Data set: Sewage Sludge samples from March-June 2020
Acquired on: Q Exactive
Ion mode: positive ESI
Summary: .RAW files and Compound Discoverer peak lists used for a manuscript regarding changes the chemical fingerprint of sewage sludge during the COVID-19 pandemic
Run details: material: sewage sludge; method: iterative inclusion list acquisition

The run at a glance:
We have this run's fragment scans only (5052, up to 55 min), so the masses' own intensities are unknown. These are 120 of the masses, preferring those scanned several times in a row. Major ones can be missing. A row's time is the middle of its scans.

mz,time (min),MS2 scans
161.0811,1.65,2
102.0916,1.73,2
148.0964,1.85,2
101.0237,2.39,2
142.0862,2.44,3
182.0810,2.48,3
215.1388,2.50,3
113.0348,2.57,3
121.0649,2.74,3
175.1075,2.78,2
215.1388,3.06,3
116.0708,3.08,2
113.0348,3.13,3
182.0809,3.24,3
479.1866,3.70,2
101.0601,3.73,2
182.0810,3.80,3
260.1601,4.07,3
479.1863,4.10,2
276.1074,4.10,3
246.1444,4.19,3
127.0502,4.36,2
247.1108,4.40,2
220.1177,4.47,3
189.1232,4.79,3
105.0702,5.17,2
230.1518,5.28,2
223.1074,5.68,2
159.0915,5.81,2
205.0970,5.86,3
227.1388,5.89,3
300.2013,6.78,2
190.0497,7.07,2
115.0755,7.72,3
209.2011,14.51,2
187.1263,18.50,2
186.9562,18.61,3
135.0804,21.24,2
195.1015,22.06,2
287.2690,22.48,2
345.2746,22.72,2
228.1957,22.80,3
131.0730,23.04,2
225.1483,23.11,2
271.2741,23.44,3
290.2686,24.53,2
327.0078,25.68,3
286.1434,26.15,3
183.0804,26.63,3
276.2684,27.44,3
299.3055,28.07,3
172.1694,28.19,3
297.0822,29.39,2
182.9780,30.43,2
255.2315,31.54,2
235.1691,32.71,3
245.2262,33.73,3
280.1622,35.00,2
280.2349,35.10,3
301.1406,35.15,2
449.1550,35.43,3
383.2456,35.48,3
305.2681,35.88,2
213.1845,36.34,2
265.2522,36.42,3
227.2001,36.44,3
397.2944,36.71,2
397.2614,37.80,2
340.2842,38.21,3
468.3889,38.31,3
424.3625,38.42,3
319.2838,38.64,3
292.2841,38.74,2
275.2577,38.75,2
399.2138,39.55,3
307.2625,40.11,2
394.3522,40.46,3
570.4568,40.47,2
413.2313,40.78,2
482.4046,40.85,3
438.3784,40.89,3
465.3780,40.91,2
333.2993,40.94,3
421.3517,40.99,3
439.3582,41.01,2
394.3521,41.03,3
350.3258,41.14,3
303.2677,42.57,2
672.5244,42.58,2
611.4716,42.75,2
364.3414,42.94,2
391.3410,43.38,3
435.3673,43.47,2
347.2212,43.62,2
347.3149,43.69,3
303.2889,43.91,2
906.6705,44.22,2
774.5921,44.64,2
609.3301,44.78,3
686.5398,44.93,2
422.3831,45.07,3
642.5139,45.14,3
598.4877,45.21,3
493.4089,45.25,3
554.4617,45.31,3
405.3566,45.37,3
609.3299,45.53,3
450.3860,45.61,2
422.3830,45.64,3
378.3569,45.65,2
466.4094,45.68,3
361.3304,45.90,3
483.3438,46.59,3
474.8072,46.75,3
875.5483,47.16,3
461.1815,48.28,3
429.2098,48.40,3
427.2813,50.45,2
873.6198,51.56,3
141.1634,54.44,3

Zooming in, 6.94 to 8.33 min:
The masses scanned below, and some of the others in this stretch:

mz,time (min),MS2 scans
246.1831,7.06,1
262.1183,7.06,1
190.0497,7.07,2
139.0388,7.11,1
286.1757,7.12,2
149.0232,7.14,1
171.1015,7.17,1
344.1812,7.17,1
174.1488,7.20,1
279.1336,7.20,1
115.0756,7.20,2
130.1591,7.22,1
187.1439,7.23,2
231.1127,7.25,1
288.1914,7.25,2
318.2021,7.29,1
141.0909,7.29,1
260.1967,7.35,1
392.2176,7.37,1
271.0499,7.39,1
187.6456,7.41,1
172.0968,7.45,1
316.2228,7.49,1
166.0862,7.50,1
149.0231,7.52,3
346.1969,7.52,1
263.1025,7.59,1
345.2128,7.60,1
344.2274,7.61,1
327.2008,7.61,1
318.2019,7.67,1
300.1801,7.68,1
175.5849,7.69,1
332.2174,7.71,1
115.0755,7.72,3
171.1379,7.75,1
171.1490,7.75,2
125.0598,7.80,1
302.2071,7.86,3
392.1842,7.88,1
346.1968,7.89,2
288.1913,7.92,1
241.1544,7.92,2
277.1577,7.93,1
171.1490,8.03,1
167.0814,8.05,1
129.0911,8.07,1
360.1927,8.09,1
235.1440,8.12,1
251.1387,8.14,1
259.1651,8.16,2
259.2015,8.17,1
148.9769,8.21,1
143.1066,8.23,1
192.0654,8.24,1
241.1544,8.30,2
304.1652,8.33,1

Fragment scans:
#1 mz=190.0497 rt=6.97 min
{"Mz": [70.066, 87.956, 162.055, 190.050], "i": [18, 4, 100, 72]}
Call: C10H8NO3+; most likely C10H7NO3 as [M+H]+. No structure assigned. Confidence 0.95.
Possible structures for C10H7NO3 [M+H]+ (probability): Kynurenic acid, O=C(O)c1cc(=O)c2ccccc2[nH]1 38%; (8-hydroxyquinolin-2-yl) formate, O=COc1ccc2cccc(O)c2n1 5%; 8-hydroxy-2-quinolinecarboxylic acid, O=C(O)c1ccc2cccc(O)c2n1 3%; something else 54%
Fragment ions: 190.050 precursor; 162.055 C9H8NO2+

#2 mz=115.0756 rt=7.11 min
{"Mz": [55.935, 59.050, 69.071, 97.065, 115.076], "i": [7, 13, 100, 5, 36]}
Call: C6H11O2+; most likely C6H10O2 as [M+H]+. No structure assigned. Confidence 0.97. Likely class: Lactones.
Possible structures for C6H10O2 [M+H]+ (probability): Caprolactone, O=C1CCCCCO1 35%; something else 65%
Fragment ions: 115.076 precursor; 97.065 C6H9O+; 69.071 C5H9+; 59.050 C3H7O+

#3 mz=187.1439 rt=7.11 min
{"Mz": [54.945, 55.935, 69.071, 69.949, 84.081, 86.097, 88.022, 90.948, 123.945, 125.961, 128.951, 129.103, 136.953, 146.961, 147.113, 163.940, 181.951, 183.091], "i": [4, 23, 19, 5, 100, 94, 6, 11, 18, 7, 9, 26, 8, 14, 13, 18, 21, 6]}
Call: Ion formula C9H19N2O2+; adduct and structure open. Confidence 0.98.
Possible structures for C9H18N2O2 [M+H]+ (probability): CC(=O)CC(=O)NCCCCCN (in silico) 13%; prop-2-enyl N-(5-aminopentyl)carbamate, C=CCOC(=O)NCCCCCN 3%; something else 84%
Fragment ions: 147.113 C6H15N2O2+; 129.103 C6H13N2O+; 86.097 C5H12N+; 84.081 C5H10N+; 69.071 C5H9+

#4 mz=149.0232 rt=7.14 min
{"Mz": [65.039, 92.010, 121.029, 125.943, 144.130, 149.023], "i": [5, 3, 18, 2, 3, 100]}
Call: Ion formula C8H5O3+; adduct and structure open. Possibly formed in the source. Confidence 1.00.
Fragment ions: 149.023 precursor; 121.029 C7H5O2+; 65.039 C5H5+

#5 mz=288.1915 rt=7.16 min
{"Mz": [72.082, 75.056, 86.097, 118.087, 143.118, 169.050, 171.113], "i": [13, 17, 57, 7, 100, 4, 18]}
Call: C13H26N3O4+; most likely C13H25N3O4 as [M+H]+. No structure assigned. Confidence 0.98.
Possible structures for C13H25N3O4 [M+H]+ (probability): Gly-Ile-Val, CCC(C)C(NC(=O)CN)C(=O)NC(C(=O)O)C(C)C 23%; Gly-Leu-Val, CC(C)CC(NC(=O)CN)C(=O)NC(C(=O)O)C(C)C 7%; something else 70%
Fragment ions: 171.113 C8H15N2O2+; 143.118 C7H15N2O+; 118.087 C5H12NO2+; 86.097 C5H12N+; 75.056 C2H7N2O+; 72.082 C4H10N+

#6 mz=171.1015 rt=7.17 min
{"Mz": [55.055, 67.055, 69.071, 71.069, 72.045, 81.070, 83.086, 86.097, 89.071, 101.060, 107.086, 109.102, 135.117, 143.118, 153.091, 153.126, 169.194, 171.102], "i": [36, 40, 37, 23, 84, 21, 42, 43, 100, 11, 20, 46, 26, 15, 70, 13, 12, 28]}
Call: Precursor loses H2O to 153.091, CH2O2 + H2O to 107.086. By mass alone: 109.102 C8H13+, 107.086 C8H11+, 101.060 C5H9O2+, 83.086 C6H11+, 81.070 C6H9+. Formula: undetermined. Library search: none.

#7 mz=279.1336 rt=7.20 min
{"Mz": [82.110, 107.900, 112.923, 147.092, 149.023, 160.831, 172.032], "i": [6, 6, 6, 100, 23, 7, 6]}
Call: C14H19N2O4+; most likely C14H18N2O4 as [M+H]+. No structure assigned. Confidence 0.71.
Possible structures for C14H18N2O4 [M+H]+ (probability): alpha-ribazole, Cc1cc2ncn(C3OC(CO)C(O)C3O)c2cc1C 50%; something else 50%
Fragment ions: 149.023 C8H5O3+; 147.092 C9H11N2+

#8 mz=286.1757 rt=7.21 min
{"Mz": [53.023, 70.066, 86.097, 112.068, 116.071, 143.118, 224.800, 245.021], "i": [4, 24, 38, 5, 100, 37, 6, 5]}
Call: C13H24N3O4+; most likely C13H23N3O4 as [M+H]+. No structure assigned. Confidence 0.96.
Possible structures for C13H23N3O4 [M+H]+ (probability): Ala-Val-Pro, CC(N)C(=O)NC(C(=O)N1CCCC1C(=O)O)C(C)C 51%; Val-Ala-Pro, CC(NC(=O)C(N)C(C)C)C(=O)N1CCCC1C(=O)O 4%; CC(C)CC(N)C(=O)NCC(=O)N1CCCC1C(=O)O 4%; something else 41%
Fragment ions: 143.118 C7H15N2O+; 116.071 C5H10NO2+; 86.097 C5H12N+; 70.066 C4H8N+

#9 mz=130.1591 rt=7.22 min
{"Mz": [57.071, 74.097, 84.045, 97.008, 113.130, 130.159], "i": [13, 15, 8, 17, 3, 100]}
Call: Ion formula C8H20N+; adduct and structure open. Confidence 0.92. Likely class: Organonitrogen compounds.
Fragment ions: 130.159 precursor; 74.097 C4H12N+; 57.071 C4H9+

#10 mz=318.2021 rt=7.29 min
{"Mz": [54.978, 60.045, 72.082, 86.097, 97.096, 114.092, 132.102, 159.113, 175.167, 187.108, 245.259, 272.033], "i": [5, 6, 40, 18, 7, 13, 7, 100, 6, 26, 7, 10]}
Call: C14H28N3O5+; most likely C14H27N3O5 as [M+H]+. No structure assigned. Confidence 0.98. Likely class: Carboxylic acids and derivatives.
Possible structures for C14H27N3O5 [M+H]+ (probability): Ser-Val-Leu, CC(C)CC(NC(=O)C(NC(=O)C(N)CO)C(C)C)C(=O)O 15%; Ser-Val-Ile, CCC(C)C(NC(=O)C(NC(=O)C(N)CO)C(C)C)C(=O)O 12%; something else 73%
Fragment ions: 187.108 C8H15N2O3+; 159.113 C7H15N2O2+; 132.102 C6H14NO2+; 114.092 C6H12NO+; 86.097 C5H12N+; 72.082 C4H10N+; 60.045 C2H6NO+

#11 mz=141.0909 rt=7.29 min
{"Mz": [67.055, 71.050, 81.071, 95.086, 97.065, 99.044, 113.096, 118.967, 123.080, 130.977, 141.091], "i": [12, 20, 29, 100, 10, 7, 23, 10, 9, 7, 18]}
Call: Ion formula C8H13O2+; adduct and structure open. Confidence 1.00.
Possible structures (probability): 5-Oxooctanoic acid, CCCC(=O)CCCC(=O)O as [M+H-H2O]+ 9%; 4-methyl-5-propyl-3H-furan-2-one, CCCC1=C(C)CC(=O)O1 as [M+H]+ 4%; 2,2,4,4-Tetramethylcyclobutanedione, CC1(C)C(=O)C(C)(C)C1=O as [M+H]+ 4%; something else 83%
Fragment ions: 141.091 precursor; 123.080 C8H11O+; 113.096 C7H13O+; 99.044 C5H7O2+; 97.065 C6H9O+; 95.086 C7H11+; 81.071 C6H9+; 71.050 C4H7O+; 67.055 C5H7+

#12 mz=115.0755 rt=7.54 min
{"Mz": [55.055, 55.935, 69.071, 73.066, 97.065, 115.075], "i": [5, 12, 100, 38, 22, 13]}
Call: C6H11O2+; most likely C6H10O2 as [M+H]+. No structure assigned. Confidence 0.94. Likely class: Lactones.
Possible structures for C6H10O2 [M+H]+ (probability): Caprolactone, O=C1CCCCCO1 38%; 5-Hexanolide, CC1CCCC(=O)O1 7%; Gamma-Caprolactone, CCC1CCC(=O)O1 5%; something else 50%
Fragment ions: 115.075 precursor; 97.065 C6H9O+; 73.066 C4H9O+; 69.071 C5H9+; 55.055 C4H7+

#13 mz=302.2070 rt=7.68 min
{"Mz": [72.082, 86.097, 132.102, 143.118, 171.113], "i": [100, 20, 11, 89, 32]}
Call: C14H28N3O4+; most likely C14H27N3O4 as [M+H]+. No structure assigned. Confidence 0.98.
Possible structures for C14H27N3O4 [M+H]+ (probability): Ala-Val-Ile, CCC(C)C(NC(=O)C(NC(=O)C(C)N)C(C)C)C(=O)O 18%; Ala-Val-Leu, CC(C)CC(NC(=O)C(NC(=O)C(C)N)C(C)C)C(=O)O 12%; something else 70%
Fragment ions: 171.113 C8H15N2O2+; 143.118 C7H15N2O+; 132.102 C6H14NO2+; 86.097 C5H12N+; 72.082 C4H10N+

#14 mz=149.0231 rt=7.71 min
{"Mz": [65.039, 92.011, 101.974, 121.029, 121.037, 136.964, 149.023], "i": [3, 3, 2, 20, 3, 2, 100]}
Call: Ion formula C8H5O3+; adduct and structure open. Confidence 1.00.
Fragment ions: 149.023 precursor; 121.029 C7H5O2+; 65.039 C5H5+

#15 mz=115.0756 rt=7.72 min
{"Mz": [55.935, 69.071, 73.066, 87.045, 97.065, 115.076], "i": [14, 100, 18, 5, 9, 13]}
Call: C6H11O2+; most likely C6H10O2 as [M+H]+. No structure assigned. Confidence 0.92. Likely class: Lactones.
Possible structures for C6H10O2 [M+H]+ (probability): Caprolactone, O=C1CCCCCO1 38%; 5-Hexanolide, CC1CCCC(=O)O1 7%; Gamma-Caprolactone, CCC1CCC(=O)O1 5%; something else 50%
Fragment ions: 115.076 precursor; 97.065 C6H9O+; 87.045 C4H7O2+; 73.066 C4H9O+; 69.071 C5H9+

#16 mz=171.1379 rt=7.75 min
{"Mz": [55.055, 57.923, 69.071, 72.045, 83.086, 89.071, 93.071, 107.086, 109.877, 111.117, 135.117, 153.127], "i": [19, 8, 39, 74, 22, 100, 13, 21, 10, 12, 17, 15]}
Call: C10H19O2+; most likely C10H18O2 as [M+H]+. No structure assigned.

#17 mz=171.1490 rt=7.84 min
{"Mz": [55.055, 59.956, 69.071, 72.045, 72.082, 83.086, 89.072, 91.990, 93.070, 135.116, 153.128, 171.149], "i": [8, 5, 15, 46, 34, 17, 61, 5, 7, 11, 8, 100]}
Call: C9H19N2O+; most likely C9H18N2O as [M+H]+. No structure assigned. Confidence 0.92.
Possible structures for C9H18N2O [M+H]+ (probability): 3-Cyclohexyl-1,1-dimethylurea, CN(C)C(=O)NC1CCCCC1 30%; something else 70%
Fragment ions: 171.149 precursor; 93.070 C7H9+; 89.072 C3H9N2O+; 83.086 C6H11+; 72.082 C4H10N+; 72.045 C3H6NO+; 69.071 C5H9+; 55.055 C4H7+

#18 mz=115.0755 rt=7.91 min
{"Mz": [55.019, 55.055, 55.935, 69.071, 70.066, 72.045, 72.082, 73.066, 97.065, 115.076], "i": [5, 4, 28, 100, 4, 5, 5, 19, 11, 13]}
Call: C6H11O2+; most likely C6H10O2 as [M+H]+. No structure assigned. Confidence 0.96. Likely class: Lactones.
Possible structures for C6H10O2 [M+H]+ (probability): Caprolactone, O=C1CCCCCO1 16%; 5-Hexanolide, CC1CCCC(=O)O1 5%; Gamma-Caprolactone, CCC1CCC(=O)O1 4%; something else 75%
Fragment ions: 115.076 precursor; 97.065 C6H9O+; 73.066 C4H9O+; 69.071 C5H9+; 55.055 C4H7+; 55.019 C3H3O+

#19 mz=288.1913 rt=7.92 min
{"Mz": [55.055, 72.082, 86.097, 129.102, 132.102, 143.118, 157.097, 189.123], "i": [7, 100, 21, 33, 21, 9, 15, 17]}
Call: C13H26N3O4+; most likely C13H25N3O4 as [M+H]+. No structure assigned. Confidence 1.00. Likely class: Polypeptides.
Possible structures for C13H25N3O4 [M+H]+ (probability): Val-Gly-Ile, CCC(C)C(NC(=O)CNC(=O)C(N)C(C)C)C(=O)O 36%; Val-Gly-Leu, CC(C)CC(NC(=O)CNC(=O)C(N)C(C)C)C(=O)O 9%; something else 55%
Fragment ions: 143.118 C7H15N2O+; 132.102 C6H14NO2+; 129.102 C6H13N2O+; 86.097 C5H12N+; 72.082 C4H10N+; 55.055 C4H7+

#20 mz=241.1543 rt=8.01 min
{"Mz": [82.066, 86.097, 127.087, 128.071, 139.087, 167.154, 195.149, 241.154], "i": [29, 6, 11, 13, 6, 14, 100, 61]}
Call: C12H21N2O3+; most likely C12H20N2O3 as [M+H]+. No structure assigned. Confidence 0.95. Likely class: Carboxylic acids and derivatives.
Possible structures for C12H20N2O3 [M+H]+ (probability): CCC(C)C(NC(=O)C1=NCCCC1)C(=O)O (in silico) 13%; CC(C)CC(NC(=O)C1=NCCCC1)C(=O)O (in silico) 5%; CCC(C)C(NC(=O)C(C)=C1CNC1)C(=O)O 3%; something else 79%
Fragment ions: 241.154 precursor; 195.149 C11H19N2O+; 167.154 C10H19N2+; 139.087 C7H11N2O+; 128.071 C6H10NO2+; 127.087 C6H11N2O+; 86.097 C5H12N+; 82.066 C5H8N+

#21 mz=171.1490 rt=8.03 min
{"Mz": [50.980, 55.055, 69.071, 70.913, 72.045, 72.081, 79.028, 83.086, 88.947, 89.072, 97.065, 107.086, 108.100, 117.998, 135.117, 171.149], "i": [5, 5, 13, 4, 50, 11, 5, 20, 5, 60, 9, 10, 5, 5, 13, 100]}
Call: Tentatively 3-Cyclohexyl-1,1-dimethylurea, CN(C)C(=O)NC1CCCCC1 or a related isomer (C9H18N2O, [M+H]+). Confidence 0.54.
Possible structures for C9H18N2O [M+H]+ (probability): 3-Cyclohexyl-1,1-dimethylurea, CN(C)C(=O)NC1CCCCC1 31%; something else 69%
Fragment ions: 171.149 precursor; 107.086 C8H11+; 97.065 C6H9O+; 89.072 C3H9N2O+; 83.086 C6H11+; 72.081 C4H10N+; 72.045 C3H6NO+; 69.071 C5H9+; 55.055 C4H7+

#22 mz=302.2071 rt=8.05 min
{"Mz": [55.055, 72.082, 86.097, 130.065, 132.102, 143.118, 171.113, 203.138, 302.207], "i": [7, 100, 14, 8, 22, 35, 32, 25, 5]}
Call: C14H28N3O4+; most likely C14H27N3O4 as [M+H]+. No structure assigned. Confidence 0.95.
Possible structures for C14H27N3O4 [M+H]+ (probability): Ala-Val-Ile, CCC(C)C(NC(=O)C(NC(=O)C(C)N)C(C)C)C(=O)O 17%; Ala-Val-Leu, CC(C)CC(NC(=O)C(NC(=O)C(C)N)C(C)C)C(=O)O 12%; something else 71%
Fragment ions: 302.207 precursor; 171.113 C8H15N2O2+; 143.118 C7H15N2O+; 132.102 C6H14NO2+; 130.065 C9H8N+; 86.097 C5H12N+; 72.082 C4H10N+; 55.055 C4H7+

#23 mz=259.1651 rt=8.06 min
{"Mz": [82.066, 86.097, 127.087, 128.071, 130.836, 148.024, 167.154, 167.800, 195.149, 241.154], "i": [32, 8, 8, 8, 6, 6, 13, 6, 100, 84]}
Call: C12H23N2O4+; most likely C12H22N2O4 as [M+H]+. No structure assigned. Confidence 0.94. Likely class: Carboxylic acids and derivatives.
Fragment ions: 195.149 C11H19N2O+; 128.071 C6H10NO2+; 127.087 C6H11N2O+; 86.097 C5H12N+; 82.066 C5H8N+

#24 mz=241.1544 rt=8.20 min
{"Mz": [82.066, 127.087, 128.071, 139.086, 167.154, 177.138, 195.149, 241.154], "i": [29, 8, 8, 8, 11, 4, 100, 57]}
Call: C12H21N2O3+; most likely C12H20N2O3 as [M+H]+. No structure assigned. Confidence 0.95. Likely class: Carboxylic acids and derivatives.
Possible structures for C12H20N2O3 [M+H]+ (probability): CCC(C)C(NC(=O)C1=NCCCC1)C(=O)O (in silico) 13%; CC(C)CC(NC(=O)C1=NCCCC1)C(=O)O (in silico) 5%; CCC(C)C(NC(=O)C(C)=C1CNC1)C(=O)O 3%; something else 79%
Fragment ions: 241.154 precursor; 195.149 C11H19N2O+; 177.138 C11H17N2+; 167.154 C10H19N2+; 139.086 C7H11N2O+; 128.071 C6H10NO2+; 127.087 C6H11N2O+; 82.066 C5H8N+

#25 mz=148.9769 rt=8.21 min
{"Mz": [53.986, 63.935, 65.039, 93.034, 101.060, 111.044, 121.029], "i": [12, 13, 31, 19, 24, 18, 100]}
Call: Formula: undetermined. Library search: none.

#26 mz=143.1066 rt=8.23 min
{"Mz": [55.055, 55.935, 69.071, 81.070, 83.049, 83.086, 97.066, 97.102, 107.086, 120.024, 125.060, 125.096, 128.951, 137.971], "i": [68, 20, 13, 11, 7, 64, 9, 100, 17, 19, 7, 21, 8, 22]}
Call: Tentatively gamma-Octanolactone, CCCCC1CCC(=O)O1 (C8H14O2, [M+H]+). Confidence 0.50. Likely class: Lactones.
Possible structures for C8H14O2 [M+H]+ (probability): gamma-Octanolactone, CCCCC1CCC(=O)O1 50%; CCCC1CCCC(=O)O1 17%; something else 33%
Fragment ions: 125.096 C8H13O+; 107.086 C8H11+; 97.102 C7H13+; 97.066 C6H9O+; 83.086 C6H11+; 83.049 C5H7O+; 81.070 C6H9+; 69.071 C5H9+; 55.055 C4H7+

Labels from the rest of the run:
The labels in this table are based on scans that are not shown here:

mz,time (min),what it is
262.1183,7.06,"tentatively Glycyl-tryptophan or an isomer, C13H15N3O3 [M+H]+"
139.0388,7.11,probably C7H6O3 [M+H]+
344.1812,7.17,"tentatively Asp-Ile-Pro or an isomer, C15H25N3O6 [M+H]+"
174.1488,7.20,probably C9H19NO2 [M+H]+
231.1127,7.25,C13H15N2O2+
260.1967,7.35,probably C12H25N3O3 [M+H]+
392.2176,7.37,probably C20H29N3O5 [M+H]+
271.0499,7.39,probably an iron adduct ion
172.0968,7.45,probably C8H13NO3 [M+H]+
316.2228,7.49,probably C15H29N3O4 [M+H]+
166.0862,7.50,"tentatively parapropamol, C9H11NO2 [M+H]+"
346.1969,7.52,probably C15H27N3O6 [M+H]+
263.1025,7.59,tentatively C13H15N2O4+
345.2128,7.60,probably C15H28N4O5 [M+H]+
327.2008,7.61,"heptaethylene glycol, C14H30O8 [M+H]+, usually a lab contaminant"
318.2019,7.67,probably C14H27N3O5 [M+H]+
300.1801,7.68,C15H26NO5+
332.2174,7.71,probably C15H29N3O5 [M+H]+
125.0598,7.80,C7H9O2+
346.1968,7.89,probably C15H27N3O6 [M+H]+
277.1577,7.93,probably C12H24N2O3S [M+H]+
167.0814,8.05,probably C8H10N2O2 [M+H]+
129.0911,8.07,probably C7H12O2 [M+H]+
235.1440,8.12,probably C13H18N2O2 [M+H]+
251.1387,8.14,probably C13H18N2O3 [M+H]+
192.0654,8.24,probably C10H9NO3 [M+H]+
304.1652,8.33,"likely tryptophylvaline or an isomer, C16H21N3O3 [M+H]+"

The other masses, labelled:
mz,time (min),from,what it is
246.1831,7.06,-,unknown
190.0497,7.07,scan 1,probably C10H7NO3 [M+H]+
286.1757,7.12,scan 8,probably C13H23N3O4 [M+H]+
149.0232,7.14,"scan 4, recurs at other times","C8H5O3+ (perhaps background, or a peak's tail)"
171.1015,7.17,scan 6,unknown
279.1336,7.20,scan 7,probably C14H18N2O4 [M+H]+
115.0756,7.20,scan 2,probably C6H10O2 [M+H]+
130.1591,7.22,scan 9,C8H20N+
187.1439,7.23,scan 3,C9H19N2O2+
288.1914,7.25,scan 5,probably C13H25N3O4 [M+H]+
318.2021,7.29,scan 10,probably C14H27N3O5 [M+H]+
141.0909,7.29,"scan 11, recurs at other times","C8H13O2+ (perhaps background, or a peak's tail)"
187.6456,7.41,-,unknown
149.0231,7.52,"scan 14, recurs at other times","C8H5O3+ (perhaps background, or a peak's tail)"
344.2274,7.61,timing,"probably [M+NH4]+ of the molecule that gives 327.2008 (heptaethylene glycol), usually a lab contaminant"
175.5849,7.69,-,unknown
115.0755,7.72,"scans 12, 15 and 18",probably C6H10O2 [M+H]+
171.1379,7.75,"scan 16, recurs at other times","probably C10H18O2 [M+H]+ (perhaps background, or a peak's tail)"
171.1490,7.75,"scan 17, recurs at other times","probably C9H18N2O [M+H]+ (perhaps background, or a peak's tail)"
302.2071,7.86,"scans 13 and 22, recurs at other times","probably C14H27N3O4 [M+H]+ (perhaps background, or a peak's tail)"
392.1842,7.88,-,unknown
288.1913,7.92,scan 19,probably C13H25N3O4 [M+H]+
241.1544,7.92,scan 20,probably C12H20N2O3 [M+H]+
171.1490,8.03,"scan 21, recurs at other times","tentatively 3-Cyclohexyl-1,1-dimethylurea or an isomer, C9H18N2O [M+H]+ (perhaps background, or a peak's tail)"
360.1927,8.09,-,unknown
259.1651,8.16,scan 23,probably C12H22N2O4 [M+H]+
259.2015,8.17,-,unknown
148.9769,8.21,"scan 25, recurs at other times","unknown (perhaps background, or a peak's tail)"
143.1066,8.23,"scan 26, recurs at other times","tentatively gamma-Octanolactone, C8H14O2 [M+H]+ (perhaps background, or a peak's tail)"
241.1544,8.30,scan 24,probably C12H20N2O3 [M+H]+

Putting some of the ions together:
- At 7.61 min, 2 masses probably come from one molecule, heptaethylene glycol (C14H30O8), usually a lab contaminant: 327.2008 [M+H]+ and 344.2274 [M+NH4]+.